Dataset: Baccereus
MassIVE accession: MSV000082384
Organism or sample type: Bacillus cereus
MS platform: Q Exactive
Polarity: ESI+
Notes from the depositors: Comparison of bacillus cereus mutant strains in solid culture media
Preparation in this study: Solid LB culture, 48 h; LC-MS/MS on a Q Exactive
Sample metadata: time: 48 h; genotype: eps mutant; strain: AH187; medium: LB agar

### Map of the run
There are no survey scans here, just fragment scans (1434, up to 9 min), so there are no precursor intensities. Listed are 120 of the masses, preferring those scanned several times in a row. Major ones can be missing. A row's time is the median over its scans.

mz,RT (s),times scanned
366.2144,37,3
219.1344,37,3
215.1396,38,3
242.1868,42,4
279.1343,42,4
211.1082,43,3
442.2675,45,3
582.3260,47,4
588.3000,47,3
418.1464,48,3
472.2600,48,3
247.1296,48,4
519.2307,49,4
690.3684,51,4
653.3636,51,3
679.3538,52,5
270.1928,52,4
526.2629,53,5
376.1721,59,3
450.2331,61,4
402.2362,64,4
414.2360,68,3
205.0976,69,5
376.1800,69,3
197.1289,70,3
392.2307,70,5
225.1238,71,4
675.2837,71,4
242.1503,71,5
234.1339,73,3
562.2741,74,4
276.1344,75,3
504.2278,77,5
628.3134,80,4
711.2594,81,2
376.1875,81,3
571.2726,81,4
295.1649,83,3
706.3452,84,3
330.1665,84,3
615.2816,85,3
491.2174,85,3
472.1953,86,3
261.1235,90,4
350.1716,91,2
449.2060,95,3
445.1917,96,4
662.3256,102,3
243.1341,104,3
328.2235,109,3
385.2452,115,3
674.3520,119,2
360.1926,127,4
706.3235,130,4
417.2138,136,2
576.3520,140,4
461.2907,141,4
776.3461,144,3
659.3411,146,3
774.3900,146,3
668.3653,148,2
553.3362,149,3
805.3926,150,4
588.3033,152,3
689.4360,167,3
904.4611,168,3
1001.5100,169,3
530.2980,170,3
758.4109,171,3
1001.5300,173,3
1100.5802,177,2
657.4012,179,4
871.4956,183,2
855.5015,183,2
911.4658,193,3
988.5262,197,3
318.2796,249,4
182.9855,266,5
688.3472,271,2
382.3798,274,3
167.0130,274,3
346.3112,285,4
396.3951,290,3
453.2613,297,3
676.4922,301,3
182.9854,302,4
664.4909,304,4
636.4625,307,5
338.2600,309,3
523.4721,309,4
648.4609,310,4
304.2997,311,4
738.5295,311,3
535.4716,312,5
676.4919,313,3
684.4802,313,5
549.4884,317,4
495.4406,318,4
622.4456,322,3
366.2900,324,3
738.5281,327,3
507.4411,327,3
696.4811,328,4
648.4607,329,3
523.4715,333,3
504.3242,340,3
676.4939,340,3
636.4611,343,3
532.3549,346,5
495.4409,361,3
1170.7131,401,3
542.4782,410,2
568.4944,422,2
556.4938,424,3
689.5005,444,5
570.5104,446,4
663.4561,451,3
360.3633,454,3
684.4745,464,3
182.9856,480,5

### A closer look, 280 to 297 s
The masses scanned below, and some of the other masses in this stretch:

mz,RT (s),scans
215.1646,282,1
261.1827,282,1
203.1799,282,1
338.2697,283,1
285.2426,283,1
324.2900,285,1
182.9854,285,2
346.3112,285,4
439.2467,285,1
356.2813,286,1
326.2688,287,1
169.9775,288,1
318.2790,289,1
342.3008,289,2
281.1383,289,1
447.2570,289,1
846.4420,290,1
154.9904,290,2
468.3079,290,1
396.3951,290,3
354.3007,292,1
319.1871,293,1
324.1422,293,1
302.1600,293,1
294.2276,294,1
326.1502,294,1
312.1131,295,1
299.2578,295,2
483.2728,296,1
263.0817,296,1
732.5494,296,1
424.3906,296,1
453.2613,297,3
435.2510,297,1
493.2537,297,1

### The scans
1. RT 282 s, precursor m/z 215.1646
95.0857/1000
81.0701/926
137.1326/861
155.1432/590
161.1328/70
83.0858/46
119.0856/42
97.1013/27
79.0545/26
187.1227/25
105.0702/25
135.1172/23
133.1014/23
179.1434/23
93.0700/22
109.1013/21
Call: Ion C12H23O3+, likely [M+H]+ of C12H22O3; structure open. Confidence 0.96.
Fragment ions: 81.0701: C6H9+ loss of C6H14O3; 83.0858: C6H11+ loss of C6H12O3; 95.0857: C7H11+ loss of C5H12O3; 119.0856: C9H11+; 137.1326: C10H17+ loss of C2H6O3; 155.1432: C10H19O+ loss of C2H4O2; 161.1328: C12H17+ loss of 3 H2O

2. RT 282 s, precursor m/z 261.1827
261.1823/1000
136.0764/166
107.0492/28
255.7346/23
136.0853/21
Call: The ion is C15H26NaO2+. Another ion of the same compound would help confirm this.

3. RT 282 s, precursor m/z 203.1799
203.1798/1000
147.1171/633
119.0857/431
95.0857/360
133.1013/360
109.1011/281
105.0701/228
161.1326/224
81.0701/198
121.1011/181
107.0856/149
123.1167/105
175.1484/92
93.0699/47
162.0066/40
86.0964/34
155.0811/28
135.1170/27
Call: The ion is C15H23+. Confidence 1.00.
Fragment ions: 81.0701: C6H9+ loss of C9H14; 93.0699: C7H9+ loss of C8H14; 95.0857: C7H11+ loss of C8H12; 105.0701: C8H9+ loss of C7H14; 107.0856: C8H11+ loss of C7H12; 109.1011: C8H13+ loss of C7H10; 119.0857: C9H11+ loss of C6H12; 121.1011: C9H13+ loss of C6H10; 123.1167: C9H15+ loss of C6H8; 133.1013: C10H13+ loss of C5H10; 135.1170: C10H15+ loss of C5H8; 147.1171: C11H15+ loss of C4H8; 161.1326: C12H17+ loss of C3H6; 175.1484: C13H19+ loss of C2H4; 203.1798: C15H23+ (precursor)

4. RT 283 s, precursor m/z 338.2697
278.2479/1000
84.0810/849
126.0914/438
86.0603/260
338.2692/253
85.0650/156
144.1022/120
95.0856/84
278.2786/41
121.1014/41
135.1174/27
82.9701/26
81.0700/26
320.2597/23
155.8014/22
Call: The ion is C20H36NO3+. Confidence 1.00.
Fragment ions: 84.0810: C5H10N+; 85.0650: C5H9O+; 86.0603: C4H8NO+; 95.0856: C7H11+; 121.1014: C9H13+; 126.0914: C7H12NO+; 144.1022: C7H14NO2+ loss of C13H22O; 278.2479: C18H32NO+ loss of C2H4O2; 338.2692: C20H36NO3+ (precursor)

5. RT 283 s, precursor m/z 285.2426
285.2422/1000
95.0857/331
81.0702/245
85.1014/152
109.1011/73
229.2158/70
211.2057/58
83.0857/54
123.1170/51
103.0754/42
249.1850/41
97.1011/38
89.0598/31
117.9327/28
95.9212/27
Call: The ion is C17H33O3+. Confidence 1.00.
Fragment ions: 81.0702: C6H9+; 83.0857: C6H11+; 85.1014: C6H13+; 95.0857: C7H11+ loss of C10H22O3; 97.1011: C7H13+ loss of C10H20O3; 103.0754: C5H11O2+ loss of C12H22O; 109.1011: C8H13+ loss of C9H20O3; 123.1170: C9H15+ loss of C8H18O3; 211.2057: C14H27O+ loss of C3H6O2; 229.2158: C14H29O2+ loss of C3H4O; 285.2422: C17H33O3+ (precursor)

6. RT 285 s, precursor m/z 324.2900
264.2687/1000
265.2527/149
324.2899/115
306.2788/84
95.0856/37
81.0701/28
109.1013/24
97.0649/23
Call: The ion is C20H38NO2+. Confidence 1.00.
Fragment ions: 264.2687: C18H34N+ loss of C2H4O2; 265.2527: C18H33O+ loss of C2H5NO; 306.2788: C20H36NO+ loss of H2O; 324.2899: C20H38NO2+ (precursor)

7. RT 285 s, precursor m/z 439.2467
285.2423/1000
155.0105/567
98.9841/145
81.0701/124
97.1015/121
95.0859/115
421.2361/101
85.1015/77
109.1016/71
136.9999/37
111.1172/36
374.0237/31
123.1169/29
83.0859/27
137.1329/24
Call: The ion is C20H40O8P+. Confidence 0.97. Likely class: Glycerophospholipids.
Fragment ions: 81.0701: C6H9+; 85.1015: C6H13+; 95.0859: C7H11+; 97.1015: C7H13+; 98.9841: H4O4P+; 109.1016: C8H13+; 155.0105: C3H8O5P+; 285.2423: C17H33O3+ loss of C3H7O5P; 421.2361: C20H38O7P+ loss of H2O

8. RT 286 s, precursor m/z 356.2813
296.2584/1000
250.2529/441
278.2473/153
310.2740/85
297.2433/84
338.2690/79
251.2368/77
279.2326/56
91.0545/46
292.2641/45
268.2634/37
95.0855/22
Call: Ion formula probably C20H38NO4+. Confidence 0.77.
Fragment ions: 91.0545: C7H7+; 250.2529: C17H32N+ loss of C3H6O4; 251.2368: C17H31O+ loss of C3H7NO3; 278.2473: C18H32NO+ loss of C2H6O3; 279.2326: C18H31O2+ loss of C2H7NO2; 292.2641: C19H34NO+ loss of CH2O2 + H2O; 296.2584: C18H34NO2+ loss of C2H4O2; 297.2433: C18H33O3+ loss of C2H5NO; 310.2740: C19H36NO2+ loss of CH2O2; 338.2690: C20H36NO3+ loss of H2O

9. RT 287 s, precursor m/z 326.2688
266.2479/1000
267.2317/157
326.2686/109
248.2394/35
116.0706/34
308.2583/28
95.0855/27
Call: The ion is C19H36NO3+. Confidence 0.99.
Fragment ions: 266.2479: C17H32NO+ loss of C2H4O2; 267.2317: C17H31O2+ loss of C2H5NO; 326.2686: C19H36NO3+ (precursor)

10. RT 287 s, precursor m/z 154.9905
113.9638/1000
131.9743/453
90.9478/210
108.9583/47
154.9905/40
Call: Likely inorganic or metal-containing ion. Confidence 0.80.

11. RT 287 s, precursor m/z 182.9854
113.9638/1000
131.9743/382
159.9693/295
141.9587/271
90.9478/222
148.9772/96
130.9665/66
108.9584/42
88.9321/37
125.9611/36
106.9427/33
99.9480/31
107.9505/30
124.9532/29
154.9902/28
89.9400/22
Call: Likely inorganic or metal-containing ion. Confidence 0.80.

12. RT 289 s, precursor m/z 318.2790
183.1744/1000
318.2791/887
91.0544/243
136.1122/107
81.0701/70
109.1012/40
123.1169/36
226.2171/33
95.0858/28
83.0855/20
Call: The ion is C21H36NO+. Confidence 1.00. Likely class: Benzene and substituted derivatives.
Fragment ions: 81.0701: C6H9+; 91.0544: C7H7+; 136.1122: C9H14N+ loss of C12H22O; 183.1744: C12H23O+ loss of C9H13N; 318.2791: C21H36NO+ (precursor)

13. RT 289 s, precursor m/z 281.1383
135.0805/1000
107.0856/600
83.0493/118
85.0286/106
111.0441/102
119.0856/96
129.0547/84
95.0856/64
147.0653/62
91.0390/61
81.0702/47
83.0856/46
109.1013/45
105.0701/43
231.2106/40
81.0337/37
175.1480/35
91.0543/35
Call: The ion is C15H21O5+. Confidence 0.99.
Ranked candidates for C15H22O6 [M+H-H2O]+: Cc1ccc(C2OC(CO)C(O)C(C(O)CO)O2)cc1C (9%); Cc1ccc(C2OCC(O)C(C(O)C(O)CO)O2)c(C)c1 (5%); not listed (86%)
Fragment ions: 81.0702: C6H9+; 83.0493: C5H7O+ loss of C10H14O4; 83.0856: C6H11+ loss of C9H10O5; 85.0286: C4H5O2+ loss of C11H16O3; 91.0390: C3H7O3+ loss of C12H14O2; 95.0856: C7H11+ loss of C8H10O5; 105.0701: C8H9+ loss of C7H12O5; 107.0856: C8H11+ loss of C7H10O5; 109.1013: C8H13+ loss of C7H8O5; 111.0441: C6H7O2+ loss of C9H14O3; 119.0856: C9H11+ loss of C6H10O5; 129.0547: C6H9O3+ loss of C9H12O2; 135.0805: C9H11O+ loss of C6H10O4; 147.0653: C6H11O4+ loss of C9H10O

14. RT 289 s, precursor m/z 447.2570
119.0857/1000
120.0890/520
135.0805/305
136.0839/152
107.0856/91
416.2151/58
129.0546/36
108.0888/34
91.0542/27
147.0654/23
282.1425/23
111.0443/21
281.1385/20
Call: Ion formula probably C25H36NO6+. What was isolated is the M+1 isotope of that ion. Confidence 0.51.

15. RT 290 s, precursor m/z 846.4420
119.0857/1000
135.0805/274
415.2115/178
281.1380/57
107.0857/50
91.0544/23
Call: Fragments with one fitting formula: 119.0857 C9H11+, 107.0857 C8H11+. Formula: undetermined. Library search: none.

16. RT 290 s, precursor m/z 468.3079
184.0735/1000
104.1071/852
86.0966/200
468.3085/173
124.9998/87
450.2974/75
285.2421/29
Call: Lipid: LPC 14:0 (C22H46NO7P, [M+H]+). Branching and the place of the chain on the backbone are not determined.
Fragment ions: 86.0966: C5H12N+; 104.1071: C5H14NO+; 124.9998: C2H6O4P+; 184.0735: C5H15NO4P+; 450.2974: C22H45NO6P+ loss of H2O; 468.3085: C22H47NO7P+ (precursor)

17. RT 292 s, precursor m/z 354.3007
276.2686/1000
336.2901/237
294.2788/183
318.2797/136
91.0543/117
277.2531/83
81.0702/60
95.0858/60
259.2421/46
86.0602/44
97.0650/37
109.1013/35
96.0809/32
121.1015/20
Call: [M+H]+ of Cer 21:2;O2, C21H39NO3. Confidence 0.91.
Fragment ions: 81.0702: C6H9+; 86.0602: C4H8NO+; 91.0543: C7H7+; 95.0858: C7H11+; 259.2421: C19H31+; 276.2686: C19H34N+ loss of C2H6O3; 277.2531: C19H33O+ loss of C2H7NO2; 294.2788: C19H36NO+ loss of C2H4O2; 318.2797: C21H36NO+ loss of 2 H2O; 336.2901: C21H38NO2+ loss of H2O

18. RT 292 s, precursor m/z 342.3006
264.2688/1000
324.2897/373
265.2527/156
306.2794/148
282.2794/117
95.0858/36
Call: C20H39NO3, [M+H]+: Cer 18:1;O2/2:0 or an isomer (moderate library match). Double-bond positions are not determined. Compound class: ceramide.
Fragment ions: 95.0858: C7H11+; 264.2688: C18H34N+ loss of C2H6O3; 265.2527: C18H33O+ loss of C2H7NO2; 282.2794: C18H36NO+ loss of C2H4O2; 306.2794: C20H36NO+ loss of 2 H2O; 324.2897: C20H38NO2+ loss of H2O

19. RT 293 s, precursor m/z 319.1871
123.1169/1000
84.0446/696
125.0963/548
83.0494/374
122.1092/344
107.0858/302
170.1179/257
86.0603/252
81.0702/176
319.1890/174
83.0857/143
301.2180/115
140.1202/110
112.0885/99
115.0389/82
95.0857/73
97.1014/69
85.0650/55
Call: Ion C14H27N2O6+, likely [M+NH4]+ of C14H23NO6; structure open. Confidence 0.90. Likely class: Fatty Acyls. Another ion of the same compound would help confirm this.
Fragment ions: 81.0702: C6H9+; 83.0494: C5H7O+; 83.0857: C6H11+; 84.0446: C4H6NO+; 85.0650: C5H9O+; 86.0603: C4H8NO+; 95.0857: C7H11+; 97.1014: C7H13+; 107.0858: C8H11+; 115.0389: C5H7O3+; 123.1169: C9H15+ loss of C5H12N2O6; 125.0963: C8H13O+ loss of C6H14N2O5; 170.1179: C9H16NO2+ loss of C5H11NO4; 319.1890: C14H27N2O6+ (precursor)

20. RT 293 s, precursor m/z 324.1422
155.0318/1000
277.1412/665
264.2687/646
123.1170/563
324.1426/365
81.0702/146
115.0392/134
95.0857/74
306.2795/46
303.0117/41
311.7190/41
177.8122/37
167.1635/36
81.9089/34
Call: Comes out with scan 19, and together they fit one molecule, C14H23NO6, as [M+NH4]+ there and [M+Na]+ here. The ion is then C14H23NNaO6+.
Fragment ions: 81.0702: C6H9+; 95.0857: C7H11+; 115.0392: C5H7O3+; 123.1170: C9H15+; 155.0318: C5H8NaO4+ loss of C9H15NO2; 324.1426: C14H23NNaO6+ (precursor)

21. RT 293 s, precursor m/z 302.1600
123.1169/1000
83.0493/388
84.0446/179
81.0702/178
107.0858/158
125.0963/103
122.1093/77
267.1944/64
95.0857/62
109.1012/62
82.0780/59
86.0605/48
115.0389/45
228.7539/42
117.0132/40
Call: Elutes with scan 19, and the two masses fit one molecule, C14H23NO6, as [M+NH4]+ there and [M+H]+ here. The ion is then C14H24NO6+.
Fragment ions: 81.0702: C6H9+; 83.0493: C5H7O+; 84.0446: C4H6NO+; 86.0605: C4H8NO+; 95.0857: C7H11+; 107.0858: C8H11+ loss of C6H13NO6; 109.1012: C8H13+ loss of C6H11NO6; 115.0389: C5H7O3+ loss of C9H17NO3; 123.1169: C9H15+ loss of C5H9NO6; 125.0963: C8H13O+ loss of C6H11NO5

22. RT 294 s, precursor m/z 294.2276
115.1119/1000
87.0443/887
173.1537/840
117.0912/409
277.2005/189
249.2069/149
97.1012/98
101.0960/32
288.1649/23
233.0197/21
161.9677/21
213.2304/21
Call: Ion C14H32NO5+, likely [M+NH4]+ of C14H28O5; structure open. Confidence 0.98.
Ranked candidates for C14H28O5 [M+NH4]+: 2-[2-(2-butoxypropoxy)propoxy]propyl formate, CCCCOC(C)COC(C)COC(C)COC=O (9%); CCCCOCC(C)OCC(C)OCC(C)OC=O (in silico) (7%); CCCCOCCCOCCCOCCCOC=O (in silico) (3%); 2-[2-(2-butan-2-yloxypropoxy)propoxy]propyl formate, CCC(C)OC(C)COC(C)COC(C)COC=O (3%); not listed (78%)
Fragment ions: 87.0443: C4H7O2+; 97.1012: C7H13+; 115.1119: C7H15O+ loss of C7H17NO4; 117.0912: C6H13O2+ loss of C8H19NO3; 173.1537: C10H21O2+ loss of C4H11NO3; 249.2069: C13H29O4+ loss of CH3NO; 277.2005: C14H29O5+ loss of NH3

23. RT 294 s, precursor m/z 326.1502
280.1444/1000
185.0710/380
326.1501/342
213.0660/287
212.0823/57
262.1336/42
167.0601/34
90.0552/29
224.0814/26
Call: Ion C18H20N3O3+, likely [M+H]+ of C18H19N3O3; structure open. Confidence 1.00.
Ranked candidates for C18H19N3O3 [M+H]+: CCC(C)C(NC(=O)c1cc2c(cn1)[nH]c1ccccc12)C(=O)O (5%); CC(C)CC(NC(=O)c1nccc2c1[nH]c1ccccc12)C(=O)O (in silico) (4%); CC(C)CC(NC(=O)c1cc2c(cn1)[nH]c1ccccc12)C(=O)O (3%); not listed (88%)
Fragment ions: 185.0710: C11H9N2O+ loss of C7H11NO2; 212.0823: C12H10N3O+ loss of C6H10O2; 213.0660: C12H9N2O2+ loss of C6H11NO; 262.1336: C17H16N3+ loss of CH2O2 + H2O; 280.1444: C17H18N3O+ loss of CH2O2; 326.1501: C18H20N3O3+ (precursor)

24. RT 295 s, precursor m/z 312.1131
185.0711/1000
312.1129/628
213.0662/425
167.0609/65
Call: Ion C20H14N3O+, likely [M+H]+ of C20H13N3O; structure open. Confidence 0.99.
Ranked candidates for C20H13N3O [M+H]+: (1H-Indol-3-yl)(9H-pyrido[3,4-b]indol-1-yl)methanone, O=C(c1c[nH]c2ccccc12)c1nccc2c1[nH]c1ccccc12 (16%); Marinoquinoline F, O=C(c1c[nH]c2ccccc12)c1nc2ccccc2c2cc[nH]c12 (10%); not listed (74%)
Fragment ions: 167.0609: C11H7N2+ loss of C9H7NO; 185.0711: C11H9N2O+ loss of C9H5N; 312.1129: C20H14N3O+ (precursor)

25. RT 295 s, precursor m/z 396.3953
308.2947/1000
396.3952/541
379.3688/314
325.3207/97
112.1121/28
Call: Ion C24H50N3O+, likely [M+H]+ of C24H49N3O; structure open. Confidence 1.00. Likely class: Carboximidic acids and derivatives.
Fragment ions: 308.2947: C20H38NO+ loss of C4H12N2; 325.3207: C20H41N2O+ loss of C4H9N; 379.3688: C24H47N2O+ loss of NH3; 396.3952: C24H50N3O+ (precursor)

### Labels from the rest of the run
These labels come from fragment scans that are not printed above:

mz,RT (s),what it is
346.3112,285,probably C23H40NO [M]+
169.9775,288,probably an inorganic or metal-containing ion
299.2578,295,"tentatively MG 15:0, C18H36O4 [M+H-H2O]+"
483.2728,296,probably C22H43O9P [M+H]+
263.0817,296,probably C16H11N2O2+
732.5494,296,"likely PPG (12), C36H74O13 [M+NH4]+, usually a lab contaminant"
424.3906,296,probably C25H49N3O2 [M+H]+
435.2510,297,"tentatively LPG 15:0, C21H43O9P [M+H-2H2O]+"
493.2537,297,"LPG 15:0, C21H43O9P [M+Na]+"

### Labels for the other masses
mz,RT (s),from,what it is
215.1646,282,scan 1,probably C12H22O3 [M+H]+
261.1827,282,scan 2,probably C15H26NaO2+
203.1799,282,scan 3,C15H23+
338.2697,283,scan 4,C20H36NO3+
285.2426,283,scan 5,C17H33O3+
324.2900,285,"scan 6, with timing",probably [M+H-H2O]+ of the molecule that gives 342.3008 (tentatively Cer 18:1;O2/2:0 or an isomer)
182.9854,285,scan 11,probably an inorganic or metal-containing ion
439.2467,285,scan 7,C20H40O8P+
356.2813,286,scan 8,tentatively C20H38NO4+
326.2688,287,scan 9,C19H36NO3+
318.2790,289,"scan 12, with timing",probably [M+H-2H2O]+ of the molecule that gives 354.3007 (Cer 21:2;O2)
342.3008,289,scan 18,"tentatively Cer 18:1;O2/2:0 or an isomer, C20H39NO3 [M+H]+"
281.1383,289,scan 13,C15H21O5+
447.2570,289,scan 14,perhaps an isotope peak of C25H36NO6+
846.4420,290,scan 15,unknown
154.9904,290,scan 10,probably an inorganic or metal-containing ion
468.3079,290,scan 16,"LPC 14:0, C22H46NO7P [M+H]+"
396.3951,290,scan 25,probably C24H49N3O [M+H]+
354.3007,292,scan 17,"Cer 21:2;O2, C21H39NO3 [M+H]+"
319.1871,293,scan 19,probably C14H23NO6 [M+NH4]+
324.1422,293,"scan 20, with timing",probably [M+Na]+ of the molecule that gives 319.1871 (C14H23NO6)
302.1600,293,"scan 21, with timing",probably [M+H]+ of the molecule that gives 319.1871 (C14H23NO6)
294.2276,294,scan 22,probably C14H28O5 [M+NH4]+
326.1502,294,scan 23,probably C18H19N3O3 [M+H]+
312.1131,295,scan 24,probably C20H13N3O [M+H]+
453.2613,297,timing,probably [M+H-H2O]+ of the molecule that gives 435.2510 (tentatively LPG 15:0)

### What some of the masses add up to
- At 289 s, 2 masses probably come from one molecule, tentatively Cer 18:1;O2/2:0 or an isomer (C20H39NO3): 342.3008 [M+H]+ and 324.2900 [M+H-H2O]+.
- At 292 s, 2 masses probably come from one molecule, Cer 21:2;O2 (C21H39NO3): 354.3007 [M+H]+ and 318.2790 [M+H-2H2O]+.
- At 293 s, 3 masses probably come from one molecule, C14H23NO6: 319.1871 [M+NH4]+, 302.1600 [M+H]+ and 324.1422 [M+Na]+.
- At 297 s, 2 masses probably come from one molecule, tentatively LPG 15:0 (C21H43O9P): 435.2510 [M+H-2H2O]+ and 453.2613 [M+H-H2O]+.